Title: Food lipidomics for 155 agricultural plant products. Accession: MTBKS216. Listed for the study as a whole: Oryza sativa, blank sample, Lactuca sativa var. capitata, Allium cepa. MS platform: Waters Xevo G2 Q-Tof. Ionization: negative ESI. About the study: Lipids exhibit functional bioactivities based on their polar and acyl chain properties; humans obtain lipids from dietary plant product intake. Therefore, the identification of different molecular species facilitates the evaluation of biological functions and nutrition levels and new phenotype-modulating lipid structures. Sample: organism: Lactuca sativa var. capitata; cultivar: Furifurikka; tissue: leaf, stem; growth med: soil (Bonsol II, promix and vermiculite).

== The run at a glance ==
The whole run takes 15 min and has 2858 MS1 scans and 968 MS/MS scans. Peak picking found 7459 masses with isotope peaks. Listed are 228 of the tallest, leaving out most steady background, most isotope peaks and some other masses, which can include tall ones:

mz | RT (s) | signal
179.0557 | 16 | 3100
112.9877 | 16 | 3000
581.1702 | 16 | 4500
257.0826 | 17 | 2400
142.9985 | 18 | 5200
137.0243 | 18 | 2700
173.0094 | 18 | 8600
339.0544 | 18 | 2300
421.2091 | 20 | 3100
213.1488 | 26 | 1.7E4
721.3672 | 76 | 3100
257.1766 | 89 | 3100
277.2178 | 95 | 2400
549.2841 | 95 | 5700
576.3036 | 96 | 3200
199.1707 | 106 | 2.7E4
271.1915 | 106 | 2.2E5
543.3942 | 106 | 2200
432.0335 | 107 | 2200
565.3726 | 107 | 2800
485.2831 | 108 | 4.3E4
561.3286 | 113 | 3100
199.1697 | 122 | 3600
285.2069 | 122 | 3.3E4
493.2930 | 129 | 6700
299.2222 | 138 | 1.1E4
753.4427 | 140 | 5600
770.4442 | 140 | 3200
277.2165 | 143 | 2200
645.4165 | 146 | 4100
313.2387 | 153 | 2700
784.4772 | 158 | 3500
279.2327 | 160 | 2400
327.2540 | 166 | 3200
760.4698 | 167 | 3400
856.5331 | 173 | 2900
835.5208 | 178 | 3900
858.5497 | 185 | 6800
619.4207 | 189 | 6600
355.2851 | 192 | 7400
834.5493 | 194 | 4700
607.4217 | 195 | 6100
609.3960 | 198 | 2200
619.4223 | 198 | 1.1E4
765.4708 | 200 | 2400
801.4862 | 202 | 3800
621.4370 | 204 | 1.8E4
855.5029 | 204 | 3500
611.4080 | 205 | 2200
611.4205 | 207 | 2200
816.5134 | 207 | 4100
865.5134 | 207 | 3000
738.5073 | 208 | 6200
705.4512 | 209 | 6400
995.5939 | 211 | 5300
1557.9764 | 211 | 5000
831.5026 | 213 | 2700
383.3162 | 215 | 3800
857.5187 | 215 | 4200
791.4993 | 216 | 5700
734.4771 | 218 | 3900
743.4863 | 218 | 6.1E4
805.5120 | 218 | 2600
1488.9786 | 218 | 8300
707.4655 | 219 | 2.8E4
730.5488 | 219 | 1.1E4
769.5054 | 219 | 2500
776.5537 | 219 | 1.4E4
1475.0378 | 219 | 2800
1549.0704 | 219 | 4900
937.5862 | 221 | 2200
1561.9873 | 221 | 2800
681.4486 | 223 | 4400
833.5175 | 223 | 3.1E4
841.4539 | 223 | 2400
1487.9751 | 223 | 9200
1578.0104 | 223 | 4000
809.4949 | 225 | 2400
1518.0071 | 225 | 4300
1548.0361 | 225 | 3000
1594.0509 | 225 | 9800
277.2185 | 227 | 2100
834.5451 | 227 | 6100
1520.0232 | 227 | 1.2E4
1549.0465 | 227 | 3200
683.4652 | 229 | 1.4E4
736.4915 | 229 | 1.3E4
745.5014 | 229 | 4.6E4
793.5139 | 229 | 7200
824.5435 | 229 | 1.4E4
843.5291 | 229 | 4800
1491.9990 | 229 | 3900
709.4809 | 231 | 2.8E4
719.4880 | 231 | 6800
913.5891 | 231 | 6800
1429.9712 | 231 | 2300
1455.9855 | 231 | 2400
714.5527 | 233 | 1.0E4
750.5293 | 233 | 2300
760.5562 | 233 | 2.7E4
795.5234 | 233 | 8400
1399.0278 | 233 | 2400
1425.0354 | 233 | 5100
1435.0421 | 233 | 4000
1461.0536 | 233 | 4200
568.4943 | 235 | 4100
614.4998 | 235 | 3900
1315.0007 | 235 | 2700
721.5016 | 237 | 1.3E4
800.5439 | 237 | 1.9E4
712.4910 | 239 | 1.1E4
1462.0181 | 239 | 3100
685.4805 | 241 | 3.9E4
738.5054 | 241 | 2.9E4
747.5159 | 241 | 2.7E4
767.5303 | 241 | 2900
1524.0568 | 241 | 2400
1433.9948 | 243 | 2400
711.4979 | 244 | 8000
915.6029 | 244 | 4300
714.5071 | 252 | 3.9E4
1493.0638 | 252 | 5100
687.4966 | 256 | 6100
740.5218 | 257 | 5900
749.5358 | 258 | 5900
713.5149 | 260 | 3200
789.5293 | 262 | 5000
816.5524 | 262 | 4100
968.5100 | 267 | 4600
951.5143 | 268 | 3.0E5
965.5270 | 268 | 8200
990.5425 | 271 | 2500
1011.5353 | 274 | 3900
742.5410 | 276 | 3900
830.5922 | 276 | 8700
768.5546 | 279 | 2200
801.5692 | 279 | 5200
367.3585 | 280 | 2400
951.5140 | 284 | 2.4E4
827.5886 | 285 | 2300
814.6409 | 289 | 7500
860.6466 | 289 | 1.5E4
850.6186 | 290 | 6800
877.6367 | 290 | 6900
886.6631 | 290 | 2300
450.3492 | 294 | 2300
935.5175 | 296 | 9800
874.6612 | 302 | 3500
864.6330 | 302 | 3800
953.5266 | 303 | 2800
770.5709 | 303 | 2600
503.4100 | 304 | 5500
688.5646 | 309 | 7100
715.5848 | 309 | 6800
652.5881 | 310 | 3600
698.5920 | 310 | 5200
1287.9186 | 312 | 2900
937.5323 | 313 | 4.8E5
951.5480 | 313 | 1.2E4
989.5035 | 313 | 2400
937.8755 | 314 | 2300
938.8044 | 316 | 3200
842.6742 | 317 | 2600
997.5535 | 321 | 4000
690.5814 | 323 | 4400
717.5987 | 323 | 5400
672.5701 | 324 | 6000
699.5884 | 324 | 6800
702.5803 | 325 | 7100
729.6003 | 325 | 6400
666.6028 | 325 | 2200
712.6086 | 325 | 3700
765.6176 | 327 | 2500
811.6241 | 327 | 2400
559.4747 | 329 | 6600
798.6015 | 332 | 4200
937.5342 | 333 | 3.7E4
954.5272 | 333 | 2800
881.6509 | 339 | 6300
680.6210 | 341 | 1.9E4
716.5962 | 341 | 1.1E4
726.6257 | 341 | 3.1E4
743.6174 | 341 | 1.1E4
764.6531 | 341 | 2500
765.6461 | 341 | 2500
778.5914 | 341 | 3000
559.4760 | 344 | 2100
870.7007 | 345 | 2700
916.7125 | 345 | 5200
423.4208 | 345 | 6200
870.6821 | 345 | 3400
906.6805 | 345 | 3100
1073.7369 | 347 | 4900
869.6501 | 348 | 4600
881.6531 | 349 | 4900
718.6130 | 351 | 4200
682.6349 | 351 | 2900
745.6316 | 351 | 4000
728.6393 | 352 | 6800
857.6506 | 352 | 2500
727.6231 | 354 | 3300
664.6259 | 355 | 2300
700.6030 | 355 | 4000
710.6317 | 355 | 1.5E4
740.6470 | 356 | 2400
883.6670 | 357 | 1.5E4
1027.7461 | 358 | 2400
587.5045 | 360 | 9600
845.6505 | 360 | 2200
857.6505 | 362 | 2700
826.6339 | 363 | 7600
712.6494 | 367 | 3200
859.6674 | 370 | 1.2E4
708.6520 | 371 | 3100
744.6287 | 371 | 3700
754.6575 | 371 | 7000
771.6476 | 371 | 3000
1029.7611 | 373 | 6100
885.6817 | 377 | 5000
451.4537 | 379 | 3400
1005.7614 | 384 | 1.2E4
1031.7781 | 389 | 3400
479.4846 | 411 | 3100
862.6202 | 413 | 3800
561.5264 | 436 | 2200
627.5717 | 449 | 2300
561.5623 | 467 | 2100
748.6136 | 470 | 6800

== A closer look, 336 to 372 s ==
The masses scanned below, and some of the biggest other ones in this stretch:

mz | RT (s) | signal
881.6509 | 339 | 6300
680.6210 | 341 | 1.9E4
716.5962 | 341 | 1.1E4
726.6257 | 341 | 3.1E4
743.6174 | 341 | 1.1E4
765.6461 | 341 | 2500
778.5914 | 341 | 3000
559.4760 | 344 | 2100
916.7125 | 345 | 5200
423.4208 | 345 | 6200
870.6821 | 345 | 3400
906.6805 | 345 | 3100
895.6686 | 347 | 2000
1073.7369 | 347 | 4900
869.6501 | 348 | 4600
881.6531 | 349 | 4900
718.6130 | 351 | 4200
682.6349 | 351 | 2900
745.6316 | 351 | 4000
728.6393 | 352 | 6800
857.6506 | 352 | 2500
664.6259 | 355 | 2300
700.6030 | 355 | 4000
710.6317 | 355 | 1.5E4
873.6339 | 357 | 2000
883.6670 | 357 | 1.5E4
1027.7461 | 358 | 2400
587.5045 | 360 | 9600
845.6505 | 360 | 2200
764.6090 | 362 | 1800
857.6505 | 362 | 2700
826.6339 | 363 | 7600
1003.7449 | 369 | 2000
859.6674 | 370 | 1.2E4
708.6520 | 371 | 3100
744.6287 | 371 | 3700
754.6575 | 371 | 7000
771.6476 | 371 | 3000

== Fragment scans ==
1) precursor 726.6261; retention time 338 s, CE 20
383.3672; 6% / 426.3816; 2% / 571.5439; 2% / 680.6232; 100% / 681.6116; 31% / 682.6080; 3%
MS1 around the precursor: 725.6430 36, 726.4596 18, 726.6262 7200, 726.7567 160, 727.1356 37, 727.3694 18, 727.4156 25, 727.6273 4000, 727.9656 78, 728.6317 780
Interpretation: The ion is C43H84NO7-. A better scan would help confirm this.
Peak assignments:
  383.3672 C28H47-
  680.6232 C42H82NO5- loss of CH2O2

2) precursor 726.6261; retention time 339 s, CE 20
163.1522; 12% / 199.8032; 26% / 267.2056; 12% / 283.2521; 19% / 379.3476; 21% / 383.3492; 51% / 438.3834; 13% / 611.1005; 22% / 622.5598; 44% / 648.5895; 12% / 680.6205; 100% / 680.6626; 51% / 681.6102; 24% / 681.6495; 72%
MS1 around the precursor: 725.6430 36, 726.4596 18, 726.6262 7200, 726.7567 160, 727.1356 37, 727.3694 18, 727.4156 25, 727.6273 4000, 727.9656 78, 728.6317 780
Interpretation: Best ion formula, uncertain: C43H84NO7-.

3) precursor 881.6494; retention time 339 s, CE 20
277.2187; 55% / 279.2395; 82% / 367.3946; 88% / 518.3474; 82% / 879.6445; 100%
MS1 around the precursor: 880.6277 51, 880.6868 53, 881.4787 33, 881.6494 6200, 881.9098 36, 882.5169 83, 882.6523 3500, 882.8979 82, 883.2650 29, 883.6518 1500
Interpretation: Best ion formula, uncertain: C54H89O9-. A better scan would help confirm this.
Peak assignments:
  277.2187 C18H29O2-
  367.3946 C25H51O-

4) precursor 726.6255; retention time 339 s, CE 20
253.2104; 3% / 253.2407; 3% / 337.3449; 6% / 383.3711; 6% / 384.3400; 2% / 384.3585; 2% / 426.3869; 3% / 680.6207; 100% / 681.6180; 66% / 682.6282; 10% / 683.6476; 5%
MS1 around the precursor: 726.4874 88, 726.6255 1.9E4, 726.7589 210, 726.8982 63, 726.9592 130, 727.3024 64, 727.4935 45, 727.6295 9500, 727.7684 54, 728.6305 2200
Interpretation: The ion is C43H84NO7-. Likely class: Sphingolipids. A better scan would help confirm this.
Peak assignments:
  337.3449 C23H45O-
  680.6207 C42H82NO5- loss of CH2O2

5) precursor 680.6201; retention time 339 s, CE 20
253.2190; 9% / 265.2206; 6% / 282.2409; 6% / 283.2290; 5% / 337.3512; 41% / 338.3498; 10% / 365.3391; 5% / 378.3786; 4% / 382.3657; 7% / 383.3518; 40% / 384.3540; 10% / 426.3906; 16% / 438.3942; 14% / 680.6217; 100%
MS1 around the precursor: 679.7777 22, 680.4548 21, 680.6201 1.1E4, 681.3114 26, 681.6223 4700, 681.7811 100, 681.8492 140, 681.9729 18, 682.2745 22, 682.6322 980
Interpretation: Elutes with scan 1, and the two masses fit one molecule, C42H83NO5, as [M+HCOO]- there and [M-H]- here. That would make the ion C42H82NO5-.

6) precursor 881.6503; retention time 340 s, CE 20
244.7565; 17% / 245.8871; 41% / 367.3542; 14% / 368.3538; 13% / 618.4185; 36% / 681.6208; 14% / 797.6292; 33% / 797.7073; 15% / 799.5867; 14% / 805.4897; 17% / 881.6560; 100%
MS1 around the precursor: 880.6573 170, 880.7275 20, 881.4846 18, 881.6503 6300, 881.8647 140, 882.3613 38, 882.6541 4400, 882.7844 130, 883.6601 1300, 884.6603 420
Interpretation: Best ion formula, uncertain: C54H89O9-. A better scan would help confirm this.

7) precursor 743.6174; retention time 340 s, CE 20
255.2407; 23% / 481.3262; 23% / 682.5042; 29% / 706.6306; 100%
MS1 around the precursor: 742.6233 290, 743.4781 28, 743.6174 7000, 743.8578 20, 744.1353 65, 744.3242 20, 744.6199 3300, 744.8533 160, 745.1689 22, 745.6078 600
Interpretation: Appears at about the same time as scan 1, and together they fit one molecule, C42H83NO5, as [M+HCOO]- there and [M+NO3]- here. Without that clue: Best ion formula, uncertain: C47H83O6-. A better scan would help confirm this. Some main peaks are unassigned, so the spectrum may be mixed.

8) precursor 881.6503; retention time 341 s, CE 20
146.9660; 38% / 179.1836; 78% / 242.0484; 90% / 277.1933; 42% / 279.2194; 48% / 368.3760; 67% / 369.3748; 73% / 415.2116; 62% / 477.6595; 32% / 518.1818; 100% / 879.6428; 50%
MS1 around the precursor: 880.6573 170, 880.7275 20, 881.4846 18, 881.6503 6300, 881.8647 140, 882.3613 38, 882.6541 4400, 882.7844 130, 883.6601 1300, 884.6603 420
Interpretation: Best ion formula, uncertain: C54H89O9-. A better scan would help confirm this.

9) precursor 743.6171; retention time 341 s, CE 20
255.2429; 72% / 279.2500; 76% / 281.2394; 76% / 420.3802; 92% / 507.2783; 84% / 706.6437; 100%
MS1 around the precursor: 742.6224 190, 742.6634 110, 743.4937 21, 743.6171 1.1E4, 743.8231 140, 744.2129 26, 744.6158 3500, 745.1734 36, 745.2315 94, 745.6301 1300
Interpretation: Appears at about the same time as scan 1, and the two masses fit one molecule, C42H83NO5, as [M+HCOO]- there and [M+NO3]- here. Without that clue: Best ion formula, uncertain: C47H83O6-. A better scan would help confirm this.

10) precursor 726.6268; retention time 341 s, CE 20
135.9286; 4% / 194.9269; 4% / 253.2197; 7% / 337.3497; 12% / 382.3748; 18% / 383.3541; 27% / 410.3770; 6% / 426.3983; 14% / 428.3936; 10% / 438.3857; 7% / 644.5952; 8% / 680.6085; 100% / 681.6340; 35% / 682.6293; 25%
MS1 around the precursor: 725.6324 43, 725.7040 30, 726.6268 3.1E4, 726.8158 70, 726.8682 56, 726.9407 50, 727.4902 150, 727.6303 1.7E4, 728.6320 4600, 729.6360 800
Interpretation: The ion is C43H84NO7-. A better scan would help confirm this.

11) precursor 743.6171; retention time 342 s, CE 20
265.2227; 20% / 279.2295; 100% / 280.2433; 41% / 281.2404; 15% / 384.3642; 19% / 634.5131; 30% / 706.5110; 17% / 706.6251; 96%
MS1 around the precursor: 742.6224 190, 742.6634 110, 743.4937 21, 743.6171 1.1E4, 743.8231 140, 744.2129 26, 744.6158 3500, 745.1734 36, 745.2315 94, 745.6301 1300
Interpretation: Appears at about the same time as scan 1, and the two masses fit one molecule, C42H83NO5, as [M+HCOO]- there and [M+NO3]- here. Without that clue: Best ion formula, uncertain: C47H83O6-. Some main peaks are unassigned, so the spectrum may be mixed.

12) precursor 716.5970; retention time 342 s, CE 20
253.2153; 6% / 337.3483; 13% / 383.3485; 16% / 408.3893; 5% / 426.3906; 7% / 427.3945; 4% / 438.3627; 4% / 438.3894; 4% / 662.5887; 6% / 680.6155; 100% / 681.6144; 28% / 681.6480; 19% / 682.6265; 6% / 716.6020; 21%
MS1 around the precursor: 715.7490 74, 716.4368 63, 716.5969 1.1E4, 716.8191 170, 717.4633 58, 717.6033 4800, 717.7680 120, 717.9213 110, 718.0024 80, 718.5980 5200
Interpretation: Appears at about the same time as scan 1, and the two masses fit one molecule, C42H83NO5, as [M+HCOO]- there and [M+Cl]- here. Likely the lipid Cer 42:1;O4 (C42H83NO5, [M+Cl]-). Another ion of the same compound would help confirm this.
Peak assignments:
  253.2153 C16H29O2-
  337.3483 C23H45O-
  662.5887 C39H81ClNO4- loss of C3H2O
  680.6155 C42H82NO5- loss of HCl
  716.6020 C42H83ClNO5- precursor

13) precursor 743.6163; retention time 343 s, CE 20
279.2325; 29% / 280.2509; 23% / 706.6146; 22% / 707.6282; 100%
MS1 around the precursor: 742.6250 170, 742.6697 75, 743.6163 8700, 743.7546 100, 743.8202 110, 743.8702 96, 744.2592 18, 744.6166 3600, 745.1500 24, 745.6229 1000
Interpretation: Comes out with scan 12, and together they fit one molecule, C42H83NO5, as [M+Cl]- there and [M+NO3]- here. Without that clue: Best ion formula, uncertain: C47H83O6-. A better scan would help confirm this. Some main peaks are unassigned, so the spectrum may be mixed.

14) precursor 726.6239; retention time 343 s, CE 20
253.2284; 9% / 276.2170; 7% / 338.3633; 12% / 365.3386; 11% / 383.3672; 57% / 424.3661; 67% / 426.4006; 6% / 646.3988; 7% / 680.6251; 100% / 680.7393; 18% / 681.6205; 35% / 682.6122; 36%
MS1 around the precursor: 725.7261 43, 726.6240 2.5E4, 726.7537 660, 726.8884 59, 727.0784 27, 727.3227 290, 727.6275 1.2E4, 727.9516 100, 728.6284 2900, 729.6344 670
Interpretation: Elutes with scan 12, and the two masses fit one molecule, C42H83NO5, as [M+Cl]- there and [M+HCOO]- here. That would make the ion C43H84NO7-.

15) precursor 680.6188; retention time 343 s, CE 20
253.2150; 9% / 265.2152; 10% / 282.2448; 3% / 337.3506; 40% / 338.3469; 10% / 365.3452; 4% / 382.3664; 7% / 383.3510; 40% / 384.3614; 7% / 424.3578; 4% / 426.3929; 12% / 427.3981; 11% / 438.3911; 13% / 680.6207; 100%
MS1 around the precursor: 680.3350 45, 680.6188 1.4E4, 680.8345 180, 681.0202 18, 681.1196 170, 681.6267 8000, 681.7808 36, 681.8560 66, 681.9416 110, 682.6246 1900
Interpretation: Elutes with scan 12, and together they fit one molecule, C42H83NO5, as [M+Cl]- there and [M-H]- here. So this ion is probably C42H82NO5-.

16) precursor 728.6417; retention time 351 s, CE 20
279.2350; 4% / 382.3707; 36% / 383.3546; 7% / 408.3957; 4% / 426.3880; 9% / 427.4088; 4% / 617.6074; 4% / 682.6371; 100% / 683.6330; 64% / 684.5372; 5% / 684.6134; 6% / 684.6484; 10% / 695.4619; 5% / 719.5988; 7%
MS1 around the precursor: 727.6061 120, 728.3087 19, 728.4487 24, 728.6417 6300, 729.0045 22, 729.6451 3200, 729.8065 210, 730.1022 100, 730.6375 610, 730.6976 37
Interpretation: The ion is C43H86NO7-. Likely class: Sphingolipids.
Peak assignments:
  382.3707 C24H48NO2-
  383.3546 C24H47O3-
  682.6371 C42H84NO5- loss of CH2O2
  684.6134 C41H82NO6- loss of C2H4O
  684.6484 C42H86NO5- loss of CO2

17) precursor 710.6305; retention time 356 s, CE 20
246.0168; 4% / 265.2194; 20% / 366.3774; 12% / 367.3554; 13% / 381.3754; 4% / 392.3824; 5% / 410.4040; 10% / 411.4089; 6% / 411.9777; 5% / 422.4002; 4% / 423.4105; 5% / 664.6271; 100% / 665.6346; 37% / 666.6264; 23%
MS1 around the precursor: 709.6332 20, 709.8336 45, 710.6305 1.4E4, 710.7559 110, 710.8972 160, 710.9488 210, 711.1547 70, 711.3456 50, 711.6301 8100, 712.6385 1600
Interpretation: The ion is C43H84NO6-. Likely class: Sphingolipids.
Peak assignments:
  367.3554 C24H47O2-
  381.3754 C25H49O2-
  422.4002 C27H52NO2-
  664.6271 C42H82NO4- loss of CH2O2

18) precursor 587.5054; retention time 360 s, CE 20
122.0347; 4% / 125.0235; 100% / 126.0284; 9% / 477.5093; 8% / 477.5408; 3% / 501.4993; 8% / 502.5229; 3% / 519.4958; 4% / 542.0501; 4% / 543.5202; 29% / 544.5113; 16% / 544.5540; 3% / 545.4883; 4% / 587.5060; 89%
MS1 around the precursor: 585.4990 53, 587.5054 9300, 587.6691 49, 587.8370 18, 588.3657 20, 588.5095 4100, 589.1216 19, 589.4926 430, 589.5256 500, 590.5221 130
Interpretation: Ion C38H67O4-, likely [M-H]- of C38H68O4; structure open. A better scan would help confirm this.
Peak assignments:
  125.0235 C6H5O3-
  587.5060 C38H67O4- precursor

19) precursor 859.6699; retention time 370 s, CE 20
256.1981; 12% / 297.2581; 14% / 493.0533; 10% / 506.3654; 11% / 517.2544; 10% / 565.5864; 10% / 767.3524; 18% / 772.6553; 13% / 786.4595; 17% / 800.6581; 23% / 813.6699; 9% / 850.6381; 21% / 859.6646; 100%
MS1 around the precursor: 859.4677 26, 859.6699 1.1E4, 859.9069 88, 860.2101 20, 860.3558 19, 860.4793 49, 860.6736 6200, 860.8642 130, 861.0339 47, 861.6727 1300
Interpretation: Best ion formula, uncertain: C52H91O9-. A better scan would help confirm this.

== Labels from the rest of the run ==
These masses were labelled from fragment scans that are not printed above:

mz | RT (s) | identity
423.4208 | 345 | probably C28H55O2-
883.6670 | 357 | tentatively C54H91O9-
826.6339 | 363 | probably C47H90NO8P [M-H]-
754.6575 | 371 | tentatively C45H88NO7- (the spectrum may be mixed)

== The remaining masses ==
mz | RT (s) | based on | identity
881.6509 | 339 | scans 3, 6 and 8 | tentatively C54H89O9-
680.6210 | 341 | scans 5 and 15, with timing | probably [M-H]- of the molecule that gives 716.5962 (likely Cer 42:1;O4)
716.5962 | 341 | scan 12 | likely Cer 42:1;O4, C42H83NO5 [M+Cl]-
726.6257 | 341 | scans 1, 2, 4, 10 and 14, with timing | probably [M+HCOO]- of the molecule that gives 716.5962 (likely Cer 42:1;O4)
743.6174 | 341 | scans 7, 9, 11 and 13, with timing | tentatively C47H83O6- (the spectrum may be mixed), though it may just be [M+NO3]- of the molecule that gives 716.5962 (likely Cer 42:1;O4)
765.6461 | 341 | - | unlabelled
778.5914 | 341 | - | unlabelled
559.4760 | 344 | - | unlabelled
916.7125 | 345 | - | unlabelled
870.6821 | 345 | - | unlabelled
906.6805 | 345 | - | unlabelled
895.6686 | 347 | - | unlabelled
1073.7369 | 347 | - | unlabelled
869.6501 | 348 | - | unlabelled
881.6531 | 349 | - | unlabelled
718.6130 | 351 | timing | probably [M+Cl]- of the molecule that gives 728.6393 (C42H85NO5)
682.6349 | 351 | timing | probably [M-H]- of the molecule that gives 728.6393 (C42H85NO5)
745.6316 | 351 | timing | probably [M+NO3]- of the molecule that gives 728.6393 (C42H85NO5)
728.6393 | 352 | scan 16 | C43H86NO7-, which with 682.6349, 718.6130 and 745.6316 fits [M+HCOO]- of C42H85NO5
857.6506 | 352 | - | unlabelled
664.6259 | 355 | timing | probably [M-H]- of the molecule that gives 710.6317 (C42H83NO4)
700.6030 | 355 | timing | probably [M+Cl]- of the molecule that gives 710.6317 (C42H83NO4)
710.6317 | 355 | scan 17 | C43H84NO6-, which with 664.6259 and 700.6030 fits [M+HCOO]- of C42H83NO4
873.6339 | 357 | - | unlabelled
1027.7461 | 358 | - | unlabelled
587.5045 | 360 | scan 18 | probably C38H68O4 [M-H]-
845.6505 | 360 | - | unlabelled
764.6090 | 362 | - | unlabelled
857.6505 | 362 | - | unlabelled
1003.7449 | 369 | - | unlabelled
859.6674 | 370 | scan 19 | tentatively C52H91O9-
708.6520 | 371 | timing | probably [M-H]- of the molecule that gives 754.6575 (tentatively C44H87NO5)
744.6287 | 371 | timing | probably [M+Cl]- of the molecule that gives 754.6575 (tentatively C44H87NO5)
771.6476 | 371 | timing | probably [M+NO3]- of the molecule that gives 754.6575 (tentatively C44H87NO5)

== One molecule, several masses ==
- At 341 s, 3 masses probably come from one molecule, likely Cer 42:1;O4 (C42H83NO5): 716.5962 [M+Cl]-, 680.6210 [M-H]- and 726.6257 [M+HCOO]-.
- At 352 s, 4 masses probably come from one molecule, C42H85NO5: 728.6393 [M+HCOO]-, 682.6349 [M-H]-, 718.6130 [M+Cl]- and 745.6316 [M+NO3]-.
- At 355 s, 3 masses probably come from one molecule, C42H83NO4: 710.6317 [M+HCOO]-, 664.6259 [M-H]- and 700.6030 [M+Cl]-.
- At 371 s, 4 masses probably come from one molecule, C44H87NO5: 754.6575 [M+HCOO]-, 708.6520 [M-H]-, 744.6287 [M+Cl]- and 771.6476 [M+NO3]-.